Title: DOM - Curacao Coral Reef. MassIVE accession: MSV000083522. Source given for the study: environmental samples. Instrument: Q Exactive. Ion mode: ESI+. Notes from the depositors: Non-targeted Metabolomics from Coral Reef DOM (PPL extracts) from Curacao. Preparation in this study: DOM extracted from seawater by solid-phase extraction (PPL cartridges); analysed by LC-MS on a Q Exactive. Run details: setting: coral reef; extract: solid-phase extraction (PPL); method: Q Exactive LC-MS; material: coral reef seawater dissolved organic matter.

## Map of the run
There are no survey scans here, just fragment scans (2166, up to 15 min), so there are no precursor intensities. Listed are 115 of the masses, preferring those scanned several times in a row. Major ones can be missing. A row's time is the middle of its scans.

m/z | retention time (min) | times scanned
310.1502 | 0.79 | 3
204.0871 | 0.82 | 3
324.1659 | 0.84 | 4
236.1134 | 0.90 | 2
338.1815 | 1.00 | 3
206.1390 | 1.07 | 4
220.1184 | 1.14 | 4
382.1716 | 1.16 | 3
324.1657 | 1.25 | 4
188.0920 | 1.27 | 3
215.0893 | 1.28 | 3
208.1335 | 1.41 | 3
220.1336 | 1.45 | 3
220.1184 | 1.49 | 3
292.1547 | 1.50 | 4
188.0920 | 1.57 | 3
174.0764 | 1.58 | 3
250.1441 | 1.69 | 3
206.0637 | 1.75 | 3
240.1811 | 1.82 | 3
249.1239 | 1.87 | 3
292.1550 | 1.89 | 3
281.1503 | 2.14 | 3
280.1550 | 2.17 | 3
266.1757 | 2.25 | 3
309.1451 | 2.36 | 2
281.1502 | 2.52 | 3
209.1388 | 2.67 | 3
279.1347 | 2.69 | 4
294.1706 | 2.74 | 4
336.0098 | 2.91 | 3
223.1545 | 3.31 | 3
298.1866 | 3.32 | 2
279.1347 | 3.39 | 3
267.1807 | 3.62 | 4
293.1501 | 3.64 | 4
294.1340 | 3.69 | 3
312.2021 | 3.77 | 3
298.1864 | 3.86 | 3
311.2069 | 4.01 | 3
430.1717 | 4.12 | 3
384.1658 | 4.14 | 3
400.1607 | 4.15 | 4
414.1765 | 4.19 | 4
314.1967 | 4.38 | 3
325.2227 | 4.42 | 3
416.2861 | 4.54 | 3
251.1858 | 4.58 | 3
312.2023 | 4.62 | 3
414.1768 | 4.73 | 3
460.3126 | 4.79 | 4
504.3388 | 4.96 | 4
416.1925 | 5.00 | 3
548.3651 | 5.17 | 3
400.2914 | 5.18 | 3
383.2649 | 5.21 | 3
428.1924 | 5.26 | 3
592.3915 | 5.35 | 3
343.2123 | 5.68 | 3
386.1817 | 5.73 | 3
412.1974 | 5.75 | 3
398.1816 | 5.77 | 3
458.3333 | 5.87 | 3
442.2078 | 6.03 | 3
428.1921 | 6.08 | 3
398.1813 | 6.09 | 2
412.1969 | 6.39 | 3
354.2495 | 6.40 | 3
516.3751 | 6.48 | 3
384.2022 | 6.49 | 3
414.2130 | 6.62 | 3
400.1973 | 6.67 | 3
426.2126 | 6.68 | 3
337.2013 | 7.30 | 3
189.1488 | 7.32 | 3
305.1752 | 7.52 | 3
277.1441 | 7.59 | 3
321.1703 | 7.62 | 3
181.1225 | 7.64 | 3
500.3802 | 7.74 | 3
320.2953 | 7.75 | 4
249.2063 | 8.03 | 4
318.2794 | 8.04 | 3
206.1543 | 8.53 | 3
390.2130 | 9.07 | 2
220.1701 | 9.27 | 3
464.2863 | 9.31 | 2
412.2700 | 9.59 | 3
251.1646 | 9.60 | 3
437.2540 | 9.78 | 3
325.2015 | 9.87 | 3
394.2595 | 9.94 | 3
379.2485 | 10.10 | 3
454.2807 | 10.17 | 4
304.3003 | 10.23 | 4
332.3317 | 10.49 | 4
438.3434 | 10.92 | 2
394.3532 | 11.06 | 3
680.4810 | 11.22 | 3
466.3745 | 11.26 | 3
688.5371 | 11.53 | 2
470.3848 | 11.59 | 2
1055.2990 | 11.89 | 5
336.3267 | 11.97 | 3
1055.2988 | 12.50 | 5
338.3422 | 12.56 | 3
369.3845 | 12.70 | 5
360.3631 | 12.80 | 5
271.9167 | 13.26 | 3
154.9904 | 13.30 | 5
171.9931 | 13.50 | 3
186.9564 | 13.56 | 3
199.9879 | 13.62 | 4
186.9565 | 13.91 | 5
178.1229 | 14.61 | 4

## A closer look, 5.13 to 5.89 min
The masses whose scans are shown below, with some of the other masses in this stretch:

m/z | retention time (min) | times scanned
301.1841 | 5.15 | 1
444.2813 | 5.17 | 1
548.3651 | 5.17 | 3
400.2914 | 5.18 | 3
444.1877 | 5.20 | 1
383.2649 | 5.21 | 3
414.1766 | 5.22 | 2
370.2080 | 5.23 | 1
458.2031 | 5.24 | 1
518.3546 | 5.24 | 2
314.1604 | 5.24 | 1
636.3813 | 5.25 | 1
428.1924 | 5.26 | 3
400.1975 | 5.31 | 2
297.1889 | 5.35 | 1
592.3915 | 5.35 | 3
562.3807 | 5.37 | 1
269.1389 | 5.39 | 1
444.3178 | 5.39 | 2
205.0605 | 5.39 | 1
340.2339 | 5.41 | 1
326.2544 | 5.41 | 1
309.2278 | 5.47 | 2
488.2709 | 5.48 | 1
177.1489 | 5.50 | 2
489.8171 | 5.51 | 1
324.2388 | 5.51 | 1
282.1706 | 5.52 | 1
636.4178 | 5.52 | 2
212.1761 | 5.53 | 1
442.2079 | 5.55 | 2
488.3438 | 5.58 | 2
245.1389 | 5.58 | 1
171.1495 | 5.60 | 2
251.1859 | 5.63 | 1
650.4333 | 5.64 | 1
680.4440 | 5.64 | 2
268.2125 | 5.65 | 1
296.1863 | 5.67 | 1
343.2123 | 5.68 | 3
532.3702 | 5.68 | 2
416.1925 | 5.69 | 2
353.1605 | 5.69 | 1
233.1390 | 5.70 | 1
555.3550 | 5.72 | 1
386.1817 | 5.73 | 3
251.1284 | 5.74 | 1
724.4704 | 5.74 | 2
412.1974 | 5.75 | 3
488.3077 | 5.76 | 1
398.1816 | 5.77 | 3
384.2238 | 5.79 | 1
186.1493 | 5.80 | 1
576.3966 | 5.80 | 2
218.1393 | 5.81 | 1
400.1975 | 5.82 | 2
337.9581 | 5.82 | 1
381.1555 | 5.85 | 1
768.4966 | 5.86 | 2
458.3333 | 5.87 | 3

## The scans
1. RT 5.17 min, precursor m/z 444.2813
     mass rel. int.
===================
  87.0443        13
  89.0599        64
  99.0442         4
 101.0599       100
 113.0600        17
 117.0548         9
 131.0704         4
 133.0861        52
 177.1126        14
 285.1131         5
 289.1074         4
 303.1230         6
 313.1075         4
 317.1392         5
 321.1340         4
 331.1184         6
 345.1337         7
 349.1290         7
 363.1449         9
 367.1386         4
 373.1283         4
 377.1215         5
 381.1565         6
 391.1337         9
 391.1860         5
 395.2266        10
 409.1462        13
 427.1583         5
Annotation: Ion C19H42NO10+, likely [M+NH4]+ of C19H38O10; structure open.
Assigned peaks: 177.1126 C8H17O4+; 133.0861 C6H13O3+; 117.0548 C5H9O3+; 113.0600 C6H9O2+; 101.0599 C5H9O2+; 99.0442 C5H7O2+; 89.0599 C4H9O2+; 87.0443 C4H7O2+
Candidates for C19H38O10 [M+NH4]+, with the chance of each: COC(=O)CCCOCCOCCOCCOCCOCCOCCOCCO (in silico): 0.07; CCOC(=O)CCOCCOCCOCCOCCOCCOCCOCCO: 0.06; other: 0.87

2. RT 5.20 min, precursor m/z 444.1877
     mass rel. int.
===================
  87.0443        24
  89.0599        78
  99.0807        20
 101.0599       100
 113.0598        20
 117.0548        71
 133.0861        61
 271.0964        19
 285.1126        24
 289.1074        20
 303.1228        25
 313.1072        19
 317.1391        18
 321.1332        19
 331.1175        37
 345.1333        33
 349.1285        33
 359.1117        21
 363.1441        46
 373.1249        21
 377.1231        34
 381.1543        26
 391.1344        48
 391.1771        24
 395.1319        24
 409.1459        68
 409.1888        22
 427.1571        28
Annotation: Ion C20H30NO10+, likely [M+NH4]+ of C20H26O10; structure open.
Assigned peaks: 381.1543 C19H25O8+ loss of CH5NO2; 377.1231 C19H21O8+; 363.1441 C19H23O7+; 349.1285 C18H21O7+; 345.1333 C19H21O6+; 331.1175 C18H19O6+; 321.1332 C17H21O6+; 317.1391 C18H21O5+; 313.1072 C18H17O5+; 303.1228 C17H19O5+; 285.1126 C17H17O4+; 133.0861 C6H13O3+; 117.0548 C5H9O3+; 113.0598 C6H9O2+; 101.0599 C5H9O2+; 99.0807 C6H11O+; 89.0599 C4H9O2+; 87.0443 C4H7O2+

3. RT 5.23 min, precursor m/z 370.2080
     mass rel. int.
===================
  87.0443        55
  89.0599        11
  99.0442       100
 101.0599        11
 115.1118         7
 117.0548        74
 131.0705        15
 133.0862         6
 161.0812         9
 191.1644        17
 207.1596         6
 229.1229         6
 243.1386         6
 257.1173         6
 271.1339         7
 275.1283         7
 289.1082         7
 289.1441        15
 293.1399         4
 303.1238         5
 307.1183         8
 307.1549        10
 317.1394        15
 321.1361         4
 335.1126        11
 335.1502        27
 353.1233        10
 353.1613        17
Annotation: Ion C15H32NO9+, likely [M+NH4]+ of C15H28O9; structure open. Likely class: Carboxylic acids and derivatives.
Assigned peaks: 207.1596 C10H23O4+; 191.1644 C10H23O3+; 161.0812 C7H13O4+; 133.0862 C6H13O3+; 131.0705 C6H11O3+; 117.0548 C5H9O3+; 115.1118 C7H15O+; 101.0599 C5H9O2+; 99.0442 C5H7O2+; 89.0599 C4H9O2+; 87.0443 C4H7O2+
Candidates for C15H28O9 [M+NH4]+, with the chance of each: COC(=O)CCOCCOCCOCCOCCOCCC(=O)O: 0.09; COC(=O)CCOCCOCCOCCOCCOCC(=O)OC: 0.04; other: 0.87

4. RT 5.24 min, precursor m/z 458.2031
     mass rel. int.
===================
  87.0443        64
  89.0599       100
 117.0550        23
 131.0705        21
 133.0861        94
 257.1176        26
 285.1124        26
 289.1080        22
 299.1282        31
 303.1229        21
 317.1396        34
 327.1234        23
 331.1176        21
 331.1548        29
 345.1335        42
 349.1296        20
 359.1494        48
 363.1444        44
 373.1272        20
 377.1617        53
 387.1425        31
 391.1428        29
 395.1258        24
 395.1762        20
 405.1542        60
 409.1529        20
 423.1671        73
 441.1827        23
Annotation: Ion C21H32NO10+, likely [M+NH4]+ of C21H28O10; structure open.
Assigned peaks: 405.1542 C21H25O8+ loss of 2 H2O + NH3; 363.1444 C19H23O7+; 359.1494 C20H23O6+; 349.1296 C18H21O7+; 345.1335 C19H21O6+; 331.1548 C19H23O5+; 331.1176 C18H19O6+; 327.1234 C19H19O5+; 317.1396 C18H21O5+; 299.1282 C18H19O4+; 133.0861 C6H13O3+; 131.0705 C6H11O3+; 117.0550 C5H9O3+; 89.0599 C4H9O2+; 87.0443 C4H7O2+

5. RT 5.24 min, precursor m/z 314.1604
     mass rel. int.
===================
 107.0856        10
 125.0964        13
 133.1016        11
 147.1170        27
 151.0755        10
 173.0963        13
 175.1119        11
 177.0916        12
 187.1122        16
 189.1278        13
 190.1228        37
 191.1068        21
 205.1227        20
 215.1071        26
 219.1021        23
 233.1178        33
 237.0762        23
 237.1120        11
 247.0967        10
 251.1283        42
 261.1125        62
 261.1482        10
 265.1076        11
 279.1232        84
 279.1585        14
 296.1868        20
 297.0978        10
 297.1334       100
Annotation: The ion is C15H24NO6+.
Assigned peaks: 297.1334 C15H21O6+ loss of NH3; 279.1232 C15H19O5+ loss of H2O + NH3; 265.1076 C14H17O5+; 261.1125 C15H17O4+ loss of 2 H2O + NH3; 251.1283 C14H19O4+ loss of CH5NO2; 247.0967 C14H15O4+; 237.1120 C13H17O4+ loss of C2H7NO2; 237.0762 C12H13O5+; 233.1178 C14H17O3+; 219.1021 C13H15O3+; 215.1071 C14H15O2+; 205.1227 C13H17O2+; 191.1068 C12H15O2+; 190.1228 C12H16NO+; 189.1278 C13H17O+; 187.1122 C13H15O+; 177.0916 C11H13O2+; 175.1119 C12H15O+; 173.0963 C12H13O+; 151.0755 C9H11O2+; 147.1170 C11H15+; 133.1016 C10H13+; 125.0964 C8H13O+; 107.0856 C8H11+

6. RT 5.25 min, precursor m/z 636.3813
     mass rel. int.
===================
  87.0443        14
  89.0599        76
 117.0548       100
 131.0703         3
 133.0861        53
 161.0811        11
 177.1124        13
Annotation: Likely COC(=O)COCCOCCOCCOCCOCCOCCOCCOCCOCCOCCOCCOCCO (C27H54O15, [M+NH4]+). Likely class: Carboxylic acids and derivatives.
Assigned peaks: 177.1124 C8H17O4+; 161.0811 C7H13O4+; 133.0861 C6H13O3+; 117.0548 C5H9O3+; 89.0599 C4H9O2+; 87.0443 C4H7O2+
Candidates for C27H54O15 [M+NH4]+, with the chance of each: COC(=O)COCCOCCOCCOCCOCCOCCOCCOCCOCCOCCOCCOCCO: 0.73; O=C(O)CCOCCOCCOCCOCCOCCOCCOCCOCCOCCOCCOCCOCCO: 0.06; other: 0.21

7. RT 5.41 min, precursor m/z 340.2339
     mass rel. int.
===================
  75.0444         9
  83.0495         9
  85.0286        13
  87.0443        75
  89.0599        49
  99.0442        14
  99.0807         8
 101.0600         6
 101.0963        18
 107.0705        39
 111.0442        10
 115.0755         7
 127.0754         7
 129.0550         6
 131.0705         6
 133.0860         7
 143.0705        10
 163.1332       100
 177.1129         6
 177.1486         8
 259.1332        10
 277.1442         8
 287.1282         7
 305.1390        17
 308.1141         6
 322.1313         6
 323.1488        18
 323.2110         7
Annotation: Ion C15H34NO7+, likely [M+NH4]+ of C15H30O7; structure open. Likely class: Organooxygen compounds.
Assigned peaks: 177.1486 C9H21O3+; 177.1129 C8H17O4+; 163.1332 C8H19O3+; 143.0705 C7H11O3+; 133.0860 C6H13O3+; 131.0705 C6H11O3+; 129.0550 C6H9O3+; 127.0754 C7H11O2+; 115.0755 C6H11O2+; 111.0442 C6H7O2+; 107.0705 C4H11O3+; 101.0963 C6H13O+; 101.0600 C5H9O2+; 99.0807 C6H11O+; 99.0442 C5H7O2+; 89.0599 C4H9O2+; 87.0443 C4H7O2+; 85.0286 C4H5O2+; 83.0495 C5H7O+; 75.0444 C3H7O2+

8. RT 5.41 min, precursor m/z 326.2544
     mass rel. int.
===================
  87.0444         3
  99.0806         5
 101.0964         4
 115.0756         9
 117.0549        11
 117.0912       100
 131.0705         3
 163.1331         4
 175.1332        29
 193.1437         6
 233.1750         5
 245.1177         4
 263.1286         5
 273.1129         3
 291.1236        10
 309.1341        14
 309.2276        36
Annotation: Ion C15H36NO6+, likely [M+NH4]+ of C15H32O6; structure open.
Assigned peaks: 309.2276 C15H33O6+ loss of NH3; 233.1750 C12H25O4+; 193.1437 C9H21O4+; 175.1332 C9H19O3+; 163.1331 C8H19O3+; 117.0912 C6H13O2+; 117.0549 C5H9O3+; 115.0756 C6H11O2+; 99.0806 C6H11O+

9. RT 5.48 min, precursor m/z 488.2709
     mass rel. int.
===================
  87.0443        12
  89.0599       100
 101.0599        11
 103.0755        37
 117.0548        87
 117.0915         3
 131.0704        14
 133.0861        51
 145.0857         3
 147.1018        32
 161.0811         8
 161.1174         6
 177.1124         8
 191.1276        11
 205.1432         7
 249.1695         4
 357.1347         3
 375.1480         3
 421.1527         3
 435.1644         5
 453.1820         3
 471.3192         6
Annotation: Ion C20H42NO12+, likely [M+NH4]+ of C20H38O12; structure open.
Assigned peaks: 205.1432 C10H21O4+; 191.1276 C9H19O4+; 177.1124 C8H17O4+; 161.1174 C8H17O3+; 161.0811 C7H13O4+; 147.1018 C7H15O3+; 133.0861 C6H13O3+; 131.0704 C6H11O3+; 117.0548 C5H9O3+; 103.0755 C5H11O2+; 101.0599 C5H9O2+; 89.0599 C4H9O2+; 87.0443 C4H7O2+

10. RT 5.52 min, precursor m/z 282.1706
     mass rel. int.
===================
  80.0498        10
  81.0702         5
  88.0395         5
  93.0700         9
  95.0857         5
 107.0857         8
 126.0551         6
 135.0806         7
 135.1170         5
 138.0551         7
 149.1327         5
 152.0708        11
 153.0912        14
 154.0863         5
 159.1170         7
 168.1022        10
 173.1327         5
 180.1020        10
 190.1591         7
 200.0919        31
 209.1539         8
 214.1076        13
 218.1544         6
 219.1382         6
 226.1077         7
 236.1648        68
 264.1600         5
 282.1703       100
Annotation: [M+H]+ of Dainic Acid A (C15H23NO4); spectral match. C(=O)(O)C1NCC(C(C)=CCC=C(C)C)C1CC(=O)O.
Assigned peaks: 282.1703 precursor; 264.1600 C15H22NO3+ loss of H2O; 236.1648 C14H22NO2+ loss of CH2O2; 226.1077 C11H16NO4+ loss of C4H8; 219.1382 C14H19O2+ loss of CH5NO2; 218.1544 C14H20NO+ loss of CH2O2 + H2O; 214.1076 C10H16NO4+ loss of C5H8; 209.1539 C13H21O2+ loss of C2H3NO2; 200.0919 C9H14NO4+ loss of C6H10; 190.1591 C13H20N+ loss of C2H4O4; 180.1020 C10H14NO2+; 173.1327 C13H17+; 168.1022 C9H14NO2+; 159.1170 C12H15+; 154.0863 C8H12NO2+; 153.0912 C9H13O2+; 152.0708 C8H10NO2+; 149.1327 C11H17+; 138.0551 C7H8NO2+; 135.1170 C10H15+; 135.0806 C9H11O+; 126.0551 C6H8NO2+; 107.0857 C8H11+; 95.0857 C7H11+; 93.0700 C7H9+; 88.0395 C3H6NO2+; 81.0702 C6H9+; 80.0498 C5H6N+

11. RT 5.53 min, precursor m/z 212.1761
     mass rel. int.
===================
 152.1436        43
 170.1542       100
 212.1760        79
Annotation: Ion C11H22N3O+, likely [M+H]+ of C11H21N3O; structure open.
Assigned peaks: 212.1760 precursor; 170.1542 C10H20NO+ loss of CH2N2; 152.1436 C10H18N+ loss of CH4N2O

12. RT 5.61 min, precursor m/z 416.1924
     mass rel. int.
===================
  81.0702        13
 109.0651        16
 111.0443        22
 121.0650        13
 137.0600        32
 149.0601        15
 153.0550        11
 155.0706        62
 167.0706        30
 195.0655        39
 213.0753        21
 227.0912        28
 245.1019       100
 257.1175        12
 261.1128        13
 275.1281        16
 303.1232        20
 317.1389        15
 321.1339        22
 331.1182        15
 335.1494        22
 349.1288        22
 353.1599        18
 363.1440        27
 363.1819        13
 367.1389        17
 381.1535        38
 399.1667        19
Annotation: Ion C19H30NO9+, likely [M+NH4]+ of C19H26O9; structure open.
Assigned peaks: 399.1667 C19H27O9+ loss of NH3; 367.1389 C18H23O8+; 363.1440 C19H23O7+ loss of 2 H2O + NH3; 353.1599 C18H25O7+ loss of CH5NO2; 349.1288 C18H21O7+; 335.1494 C18H23O6+; 331.1182 C18H19O6+; 321.1339 C17H21O6+; 317.1389 C18H21O5+; 303.1232 C17H19O5+; 275.1281 C16H19O4+; 257.1175 C16H17O3+; 245.1019 C11H17O6+; 227.0912 C11H15O5+; 213.0753 C10H13O5+; 195.0655 C10H11O4+; 167.0706 C9H11O3+; 155.0706 C8H11O3+; 153.0550 C8H9O3+; 149.0601 C9H9O2+; 137.0600 C8H9O2+; 121.0650 C8H9O+; 111.0443 C6H7O2+; 109.0651 C7H9O+; 81.0702 C6H9+

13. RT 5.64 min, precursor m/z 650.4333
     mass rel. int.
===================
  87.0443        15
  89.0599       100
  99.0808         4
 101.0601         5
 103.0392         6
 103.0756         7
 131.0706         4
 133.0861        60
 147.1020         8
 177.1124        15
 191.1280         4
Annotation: Ion C29H64NO14+, likely [M+NH4]+ of C29H60O14; structure open. Likely class: Organooxygen compounds.
Assigned peaks: 191.1280 C9H19O4+; 177.1124 C8H17O4+; 147.1020 C7H15O3+; 133.0861 C6H13O3+; 103.0756 C5H11O2+; 103.0392 C4H7O3+; 101.0601 C5H9O2+; 99.0808 C6H11O+; 89.0599 C4H9O2+; 87.0443 C4H7O2+

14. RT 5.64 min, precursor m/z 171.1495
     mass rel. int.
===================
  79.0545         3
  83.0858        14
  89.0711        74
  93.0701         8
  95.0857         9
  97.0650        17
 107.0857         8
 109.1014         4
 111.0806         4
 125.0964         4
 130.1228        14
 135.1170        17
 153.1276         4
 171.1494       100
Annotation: Ion C9H19N2O+, likely [M+H]+ of C9H18N2O; structure open.
Assigned peaks: 171.1494 precursor; 130.1228 C7H16NO+ loss of C2H3N; 125.0964 C8H13O+ loss of CH6N2; 111.0806 C7H11O+ loss of C2H8N2; 109.1014 C8H13+ loss of CH6N2O; 107.0857 C8H11+; 97.0650 C6H9O+ loss of C3H10N2; 95.0857 C7H11+ loss of C2H8N2O; 93.0701 C7H9+; 89.0711 C3H9N2O+ loss of C6H10; 83.0858 C6H11+ loss of C3H8N2O

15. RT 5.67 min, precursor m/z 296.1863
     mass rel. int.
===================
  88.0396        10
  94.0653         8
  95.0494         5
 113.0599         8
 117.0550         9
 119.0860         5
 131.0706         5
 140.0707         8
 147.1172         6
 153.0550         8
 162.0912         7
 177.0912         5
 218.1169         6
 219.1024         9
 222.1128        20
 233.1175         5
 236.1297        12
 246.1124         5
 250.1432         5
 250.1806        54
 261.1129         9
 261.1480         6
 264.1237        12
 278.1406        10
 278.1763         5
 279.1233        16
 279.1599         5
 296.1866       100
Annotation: The ion is C16H26NO4+.
Assigned peaks: 296.1866 precursor; 279.1599 C16H23O4+ loss of NH3; 278.1763 C16H24NO3+ loss of H2O; 261.1480 C16H21O3+ loss of H2O + NH3; 250.1806 C15H24NO2+ loss of CH2O2; 250.1432 C14H20NO3+ loss of C2H6O; 233.1175 C14H17O3+; 222.1128 C12H16NO3+ loss of C4H10O; 219.1024 C13H15O3+; 218.1169 C13H16NO2+; 177.0912 C11H13O2+; 162.0912 C10H12NO+; 153.0550 C8H9O3+; 147.1172 C11H15+; 140.0707 C7H10NO2+; 131.0706 C6H11O3+; 119.0860 C9H11+; 117.0550 C5H9O3+; 113.0599 C6H9O2+; 95.0494 C6H7O+; 94.0653 C6H8N+; 88.0396 C3H6NO2+

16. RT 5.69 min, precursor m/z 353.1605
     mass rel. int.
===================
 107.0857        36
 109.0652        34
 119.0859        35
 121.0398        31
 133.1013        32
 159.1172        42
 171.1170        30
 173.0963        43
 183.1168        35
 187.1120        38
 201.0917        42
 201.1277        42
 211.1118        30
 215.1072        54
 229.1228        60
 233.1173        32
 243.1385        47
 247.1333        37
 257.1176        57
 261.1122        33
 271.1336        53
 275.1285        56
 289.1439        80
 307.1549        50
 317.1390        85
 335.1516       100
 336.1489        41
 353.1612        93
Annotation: Ion C18H25O7+, likely [M+H]+ of C18H24O7; structure open.
Assigned peaks: 353.1612 precursor; 317.1390 C18H21O5+ loss of 2 H2O; 307.1549 C17H23O5+ loss of CH2O2; 289.1439 C17H21O4+ loss of CH2O2 + H2O; 275.1285 C16H19O4+ loss of C2H6O3; 271.1336 C17H19O3+; 261.1122 C15H17O4+ loss of C3H8O3; 257.1176 C16H17O3+; 247.1333 C15H19O3+; 243.1385 C16H19O2+; 233.1173 C14H17O3+; 229.1228 C15H17O2+; 215.1072 C14H15O2+; 211.1118 C15H15O+; 201.1277 C14H17O+; 201.0917 C13H13O2+; 187.1120 C13H15O+; 183.1168 C14H15+; 173.0963 C12H13O+; 171.1170 C13H15+; 159.1172 C12H15+; 133.1013 C10H13+; 119.0859 C9H11+; 109.0652 C7H9O+; 107.0857 C8H11+

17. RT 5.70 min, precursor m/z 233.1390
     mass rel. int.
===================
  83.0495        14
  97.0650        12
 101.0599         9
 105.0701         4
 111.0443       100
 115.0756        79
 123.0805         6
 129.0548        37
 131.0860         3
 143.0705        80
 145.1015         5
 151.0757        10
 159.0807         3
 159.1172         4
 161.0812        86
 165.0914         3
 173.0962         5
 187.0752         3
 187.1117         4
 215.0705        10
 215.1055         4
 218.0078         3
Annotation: Ion C11H21O5+, likely [M+H]+ of C11H20O5; structure open. Likely class: Hydroxy acids and derivatives.
Assigned peaks: 161.0812 C7H13O4+ loss of C4H8O; 151.0757 C9H11O2+; 143.0705 C7H11O3+ loss of C4H10O2; 129.0548 C6H9O3+; 123.0805 C8H11O+; 115.0756 C6H11O2+; 111.0443 C6H7O2+; 101.0599 C5H9O2+; 97.0650 C6H9O+; 83.0495 C5H7O+
Candidates for C11H20O5 [M+H]+, with the chance of each: 6-O-(4-hydroxybutyl) 1-O-methyl hexanedioate, COC(=O)CCCCC(=O)OCCCCO: 0.15; 7-(4-hydroxybutoxy)-7-oxoheptanoic acid, O=C(O)CCCCCC(=O)OCCCCO: 0.09; 7-(3-hydroxybutoxy)-7-oxoheptanoic acid, CC(O)CCOC(=O)CCCCCC(=O)O: 0.04; other: 0.72

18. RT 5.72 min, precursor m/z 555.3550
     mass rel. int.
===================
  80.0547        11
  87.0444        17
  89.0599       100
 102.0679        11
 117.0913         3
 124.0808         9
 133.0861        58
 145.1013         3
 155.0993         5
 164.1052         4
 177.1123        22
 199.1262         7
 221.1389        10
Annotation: Low-mass fragments fit 133.0861 C6H13O3+, 89.0599 C4H9O2+, 87.0444 C4H7O2+. Formula: undetermined. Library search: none.

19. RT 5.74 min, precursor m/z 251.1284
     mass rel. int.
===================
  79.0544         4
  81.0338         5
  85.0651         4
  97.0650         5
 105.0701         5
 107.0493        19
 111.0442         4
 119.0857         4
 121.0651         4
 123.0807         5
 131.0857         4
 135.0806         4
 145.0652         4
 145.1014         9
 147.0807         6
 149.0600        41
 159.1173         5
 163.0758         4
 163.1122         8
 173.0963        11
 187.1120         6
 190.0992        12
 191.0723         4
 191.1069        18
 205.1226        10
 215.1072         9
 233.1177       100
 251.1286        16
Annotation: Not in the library, but it fragments like parthenolide (C=C1C(=O)OC2C1CCC(C)=CCCC1(C)OC21) offset by +1.9793 = +O -CH2. Likely C14H18O4, observed as [M+H]+. The scaffold is a hypothesis.
Assigned peaks: 251.1286 precursor; 233.1177 C14H17O3+ loss of H2O; 215.1072 C14H15O2+ loss of 2 H2O; 205.1226 C13H17O2+ loss of CH2O2; 191.1069 C12H15O2+ loss of C2H4O2; 187.1120 C13H15O+ loss of CH2O2 + H2O; 173.0963 C12H13O+ loss of C2H6O3; 163.1122 C11H15O+ loss of C3H4O3; 163.0758 C10H11O2+ loss of C4H8O2; 159.1173 C12H15+ loss of C2H4O4; 149.0600 C9H9O2+; 147.0807 C10H11O+; 145.1014 C11H13+; 145.0652 C10H9O+; 135.0806 C9H11O+; 131.0857 C10H11+; 123.0807 C8H11O+; 121.0651 C8H9O+; 119.0857 C9H11+; 111.0442 C6H7O2+; 107.0493 C7H7O+; 105.0701 C8H9+; 97.0650 C6H9O+; 81.0338 C5H5O+; 79.0544 C6H7+

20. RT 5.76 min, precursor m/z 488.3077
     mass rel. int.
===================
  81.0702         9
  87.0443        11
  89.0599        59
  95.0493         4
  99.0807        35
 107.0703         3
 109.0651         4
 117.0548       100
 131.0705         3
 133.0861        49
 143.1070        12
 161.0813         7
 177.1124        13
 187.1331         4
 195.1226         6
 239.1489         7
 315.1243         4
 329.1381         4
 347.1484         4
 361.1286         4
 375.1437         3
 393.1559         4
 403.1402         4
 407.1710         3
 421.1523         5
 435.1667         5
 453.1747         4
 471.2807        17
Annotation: Ion C21H46NO11+, likely [M+NH4]+ of C21H42O11; structure open.
Assigned peaks: 471.2807 C21H43O11+ loss of NH3; 239.1489 C10H23O6+; 195.1226 C8H19O5+; 187.1331 C10H19O3+; 177.1124 C8H17O4+; 161.0813 C7H13O4+; 143.1070 C8H15O2+; 133.0861 C6H13O3+; 117.0548 C5H9O3+; 99.0807 C6H11O+; 89.0599 C4H9O2+; 87.0443 C4H7O2+; 81.0702 C6H9+

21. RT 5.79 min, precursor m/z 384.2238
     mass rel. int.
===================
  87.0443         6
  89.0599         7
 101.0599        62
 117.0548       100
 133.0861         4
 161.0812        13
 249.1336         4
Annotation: Ion C16H34NO9+, likely [M+NH4]+ of C16H30O9; structure open.
Assigned peaks: 161.0812 C7H13O4+; 117.0548 C5H9O3+; 101.0599 C5H9O2+; 89.0599 C4H9O2+; 87.0443 C4H7O2+
Candidates for C16H30O9 [M+NH4]+, with the chance of each: CCOC(=O)CCOCCOCCOCCOCCOCC(=O)OC: 0.10; COC(=O)COCCOCCOCCOCCOCCOCC(C)=O (in silico): 0.05; other: 0.85

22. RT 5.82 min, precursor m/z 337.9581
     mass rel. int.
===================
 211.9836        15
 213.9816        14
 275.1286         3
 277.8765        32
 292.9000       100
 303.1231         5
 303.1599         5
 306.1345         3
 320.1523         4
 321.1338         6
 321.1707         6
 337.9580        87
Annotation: Mass differences fit C2H7N to 292.9000. Formula candidates: C14H10BrClNO2+, score 0.95. If right, neutral C14H9BrClNO2, [M+H]+. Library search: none.

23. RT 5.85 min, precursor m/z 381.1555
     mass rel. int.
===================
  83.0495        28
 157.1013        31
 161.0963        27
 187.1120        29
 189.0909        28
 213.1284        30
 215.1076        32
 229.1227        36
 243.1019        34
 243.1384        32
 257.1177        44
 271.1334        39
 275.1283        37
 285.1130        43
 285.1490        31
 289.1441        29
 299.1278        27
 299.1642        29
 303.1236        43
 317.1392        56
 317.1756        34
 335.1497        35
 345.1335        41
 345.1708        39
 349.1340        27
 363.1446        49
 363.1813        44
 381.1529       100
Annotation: The ion is C19H25O8+.
Assigned peaks: 381.1529 precursor; 363.1446 C19H23O7+ loss of H2O; 345.1335 C19H21O6+ loss of 2 H2O; 335.1497 C18H23O6+ loss of CH2O2; 317.1392 C18H21O5+ loss of CH2O2 + H2O; 303.1236 C17H19O5+ loss of C2H6O3; 299.1278 C18H19O4+; 289.1441 C17H21O4+ loss of C2H4O4; 285.1490 C18H21O3+ loss of CH4O5; 285.1130 C17H17O4+; 275.1283 C16H19O4+; 271.1334 C17H19O3+; 257.1177 C16H17O3+; 243.1384 C16H19O2+; 243.1019 C15H15O3+; 229.1227 C15H17O2+; 215.1076 C14H15O2+; 213.1284 C15H17O+; 189.0909 C12H13O2+; 187.1120 C13H15O+; 161.0963 C11H13O+; 157.1013 C12H13+; 83.0495 C5H7O+

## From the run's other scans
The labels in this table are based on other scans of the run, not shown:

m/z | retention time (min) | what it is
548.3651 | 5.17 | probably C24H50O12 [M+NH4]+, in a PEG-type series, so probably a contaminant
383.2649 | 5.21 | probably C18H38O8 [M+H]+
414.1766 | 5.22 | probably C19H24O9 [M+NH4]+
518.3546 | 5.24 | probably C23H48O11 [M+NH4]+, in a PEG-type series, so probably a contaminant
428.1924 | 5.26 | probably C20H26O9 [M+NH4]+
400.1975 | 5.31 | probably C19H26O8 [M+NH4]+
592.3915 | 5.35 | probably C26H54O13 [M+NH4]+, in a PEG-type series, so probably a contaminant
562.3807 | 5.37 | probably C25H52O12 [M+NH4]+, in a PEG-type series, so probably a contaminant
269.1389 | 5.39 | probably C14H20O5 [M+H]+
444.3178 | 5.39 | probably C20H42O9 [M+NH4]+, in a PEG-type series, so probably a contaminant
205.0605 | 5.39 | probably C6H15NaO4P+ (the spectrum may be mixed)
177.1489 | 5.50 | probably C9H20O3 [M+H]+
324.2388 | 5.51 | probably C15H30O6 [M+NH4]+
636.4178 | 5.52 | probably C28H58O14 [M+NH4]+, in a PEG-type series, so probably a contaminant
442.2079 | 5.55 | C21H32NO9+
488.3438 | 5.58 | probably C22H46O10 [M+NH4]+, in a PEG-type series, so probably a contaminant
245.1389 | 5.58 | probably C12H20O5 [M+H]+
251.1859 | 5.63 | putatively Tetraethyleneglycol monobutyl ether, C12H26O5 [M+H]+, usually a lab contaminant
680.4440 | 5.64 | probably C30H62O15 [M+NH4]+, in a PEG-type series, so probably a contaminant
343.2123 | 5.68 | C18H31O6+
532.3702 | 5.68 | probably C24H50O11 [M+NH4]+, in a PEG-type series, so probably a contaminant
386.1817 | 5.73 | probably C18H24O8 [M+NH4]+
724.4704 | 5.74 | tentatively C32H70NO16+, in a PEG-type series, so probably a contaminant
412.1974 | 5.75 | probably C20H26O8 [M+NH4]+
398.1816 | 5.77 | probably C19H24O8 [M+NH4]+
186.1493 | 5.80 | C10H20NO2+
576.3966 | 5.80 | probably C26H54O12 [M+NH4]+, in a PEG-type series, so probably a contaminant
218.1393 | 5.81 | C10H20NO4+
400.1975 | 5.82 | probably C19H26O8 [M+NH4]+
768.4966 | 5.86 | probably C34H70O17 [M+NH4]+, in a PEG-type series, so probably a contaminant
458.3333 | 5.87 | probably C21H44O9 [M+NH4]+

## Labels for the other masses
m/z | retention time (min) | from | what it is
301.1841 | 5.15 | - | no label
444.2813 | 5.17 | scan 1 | probably C19H38O10 [M+NH4]+, in a PEG-type series, so probably a contaminant
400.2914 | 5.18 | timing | probably [M+NH4]+ of the molecule that gives 383.2649 (C18H38O8)
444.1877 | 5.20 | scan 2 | probably C20H26O10 [M+NH4]+
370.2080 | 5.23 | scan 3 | probably C15H28O9 [M+NH4]+
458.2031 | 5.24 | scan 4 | probably C21H28O10 [M+NH4]+
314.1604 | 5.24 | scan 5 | C15H24NO6+
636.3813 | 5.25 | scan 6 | likely COC(=O)COCCOCCOCCOCCOCCOCCOCCOCCOCCOCCOCCOCCO, C27H54O15 [M+NH4]+, usually a lab contaminant
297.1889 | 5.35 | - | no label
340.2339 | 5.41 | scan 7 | probably C15H30O7 [M+NH4]+
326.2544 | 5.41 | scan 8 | probably C15H32O6 [M+NH4]+
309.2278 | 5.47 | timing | probably [M+H]+ of the molecule that gives 326.2544 (C15H32O6)
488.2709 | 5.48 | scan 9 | probably C20H38O12 [M+NH4]+
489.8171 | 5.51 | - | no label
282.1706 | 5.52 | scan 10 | putatively Dainic Acid A, C15H23NO4 [M+H]+
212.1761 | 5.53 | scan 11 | probably C11H21N3O [M+H]+
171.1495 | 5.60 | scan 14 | probably C9H18N2O [M+H]+
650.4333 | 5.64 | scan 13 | probably C29H60O14 [M+NH4]+, in a PEG-type series, so probably a contaminant
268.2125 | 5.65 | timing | probably [M+NH4]+ of the molecule that gives 251.1859 (putatively Tetraethyleneglycol monobutyl ether), usually a lab contaminant
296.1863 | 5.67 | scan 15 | C16H26NO4+
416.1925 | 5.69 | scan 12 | probably C19H26O9 [M+NH4]+
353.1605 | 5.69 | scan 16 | probably C18H24O7 [M+H]+
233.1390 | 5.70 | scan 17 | probably C11H20O5 [M+H]+
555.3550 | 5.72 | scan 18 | no label
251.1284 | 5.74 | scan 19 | probably C14H18O4 [M+H]+
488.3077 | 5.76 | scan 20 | probably C21H42O11 [M+NH4]+
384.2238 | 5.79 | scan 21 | probably C16H30O9 [M+NH4]+
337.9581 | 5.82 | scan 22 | no label
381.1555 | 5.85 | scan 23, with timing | probably [M+H]+ of the molecule that gives 398.1816 (C19H24O8)

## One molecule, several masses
- At 5.21 min, 2 masses probably come from one molecule, C18H38O8: 383.2649 [M+H]+ and 400.2914 [M+NH4]+.
- At 5.41 min, 2 masses probably come from one molecule, C15H32O6: 326.2544 [M+NH4]+ and 309.2278 [M+H]+.
- At 5.63 min, 2 masses probably come from one molecule, putatively Tetraethyleneglycol monobutyl ether (C12H26O5), usually a lab contaminant: 251.1859 [M+H]+ and 268.2125 [M+NH4]+.
- At 5.77 min, 2 masses probably come from one molecule, C19H24O8: 398.1816 [M+NH4]+ and 381.1555 [M+H]+.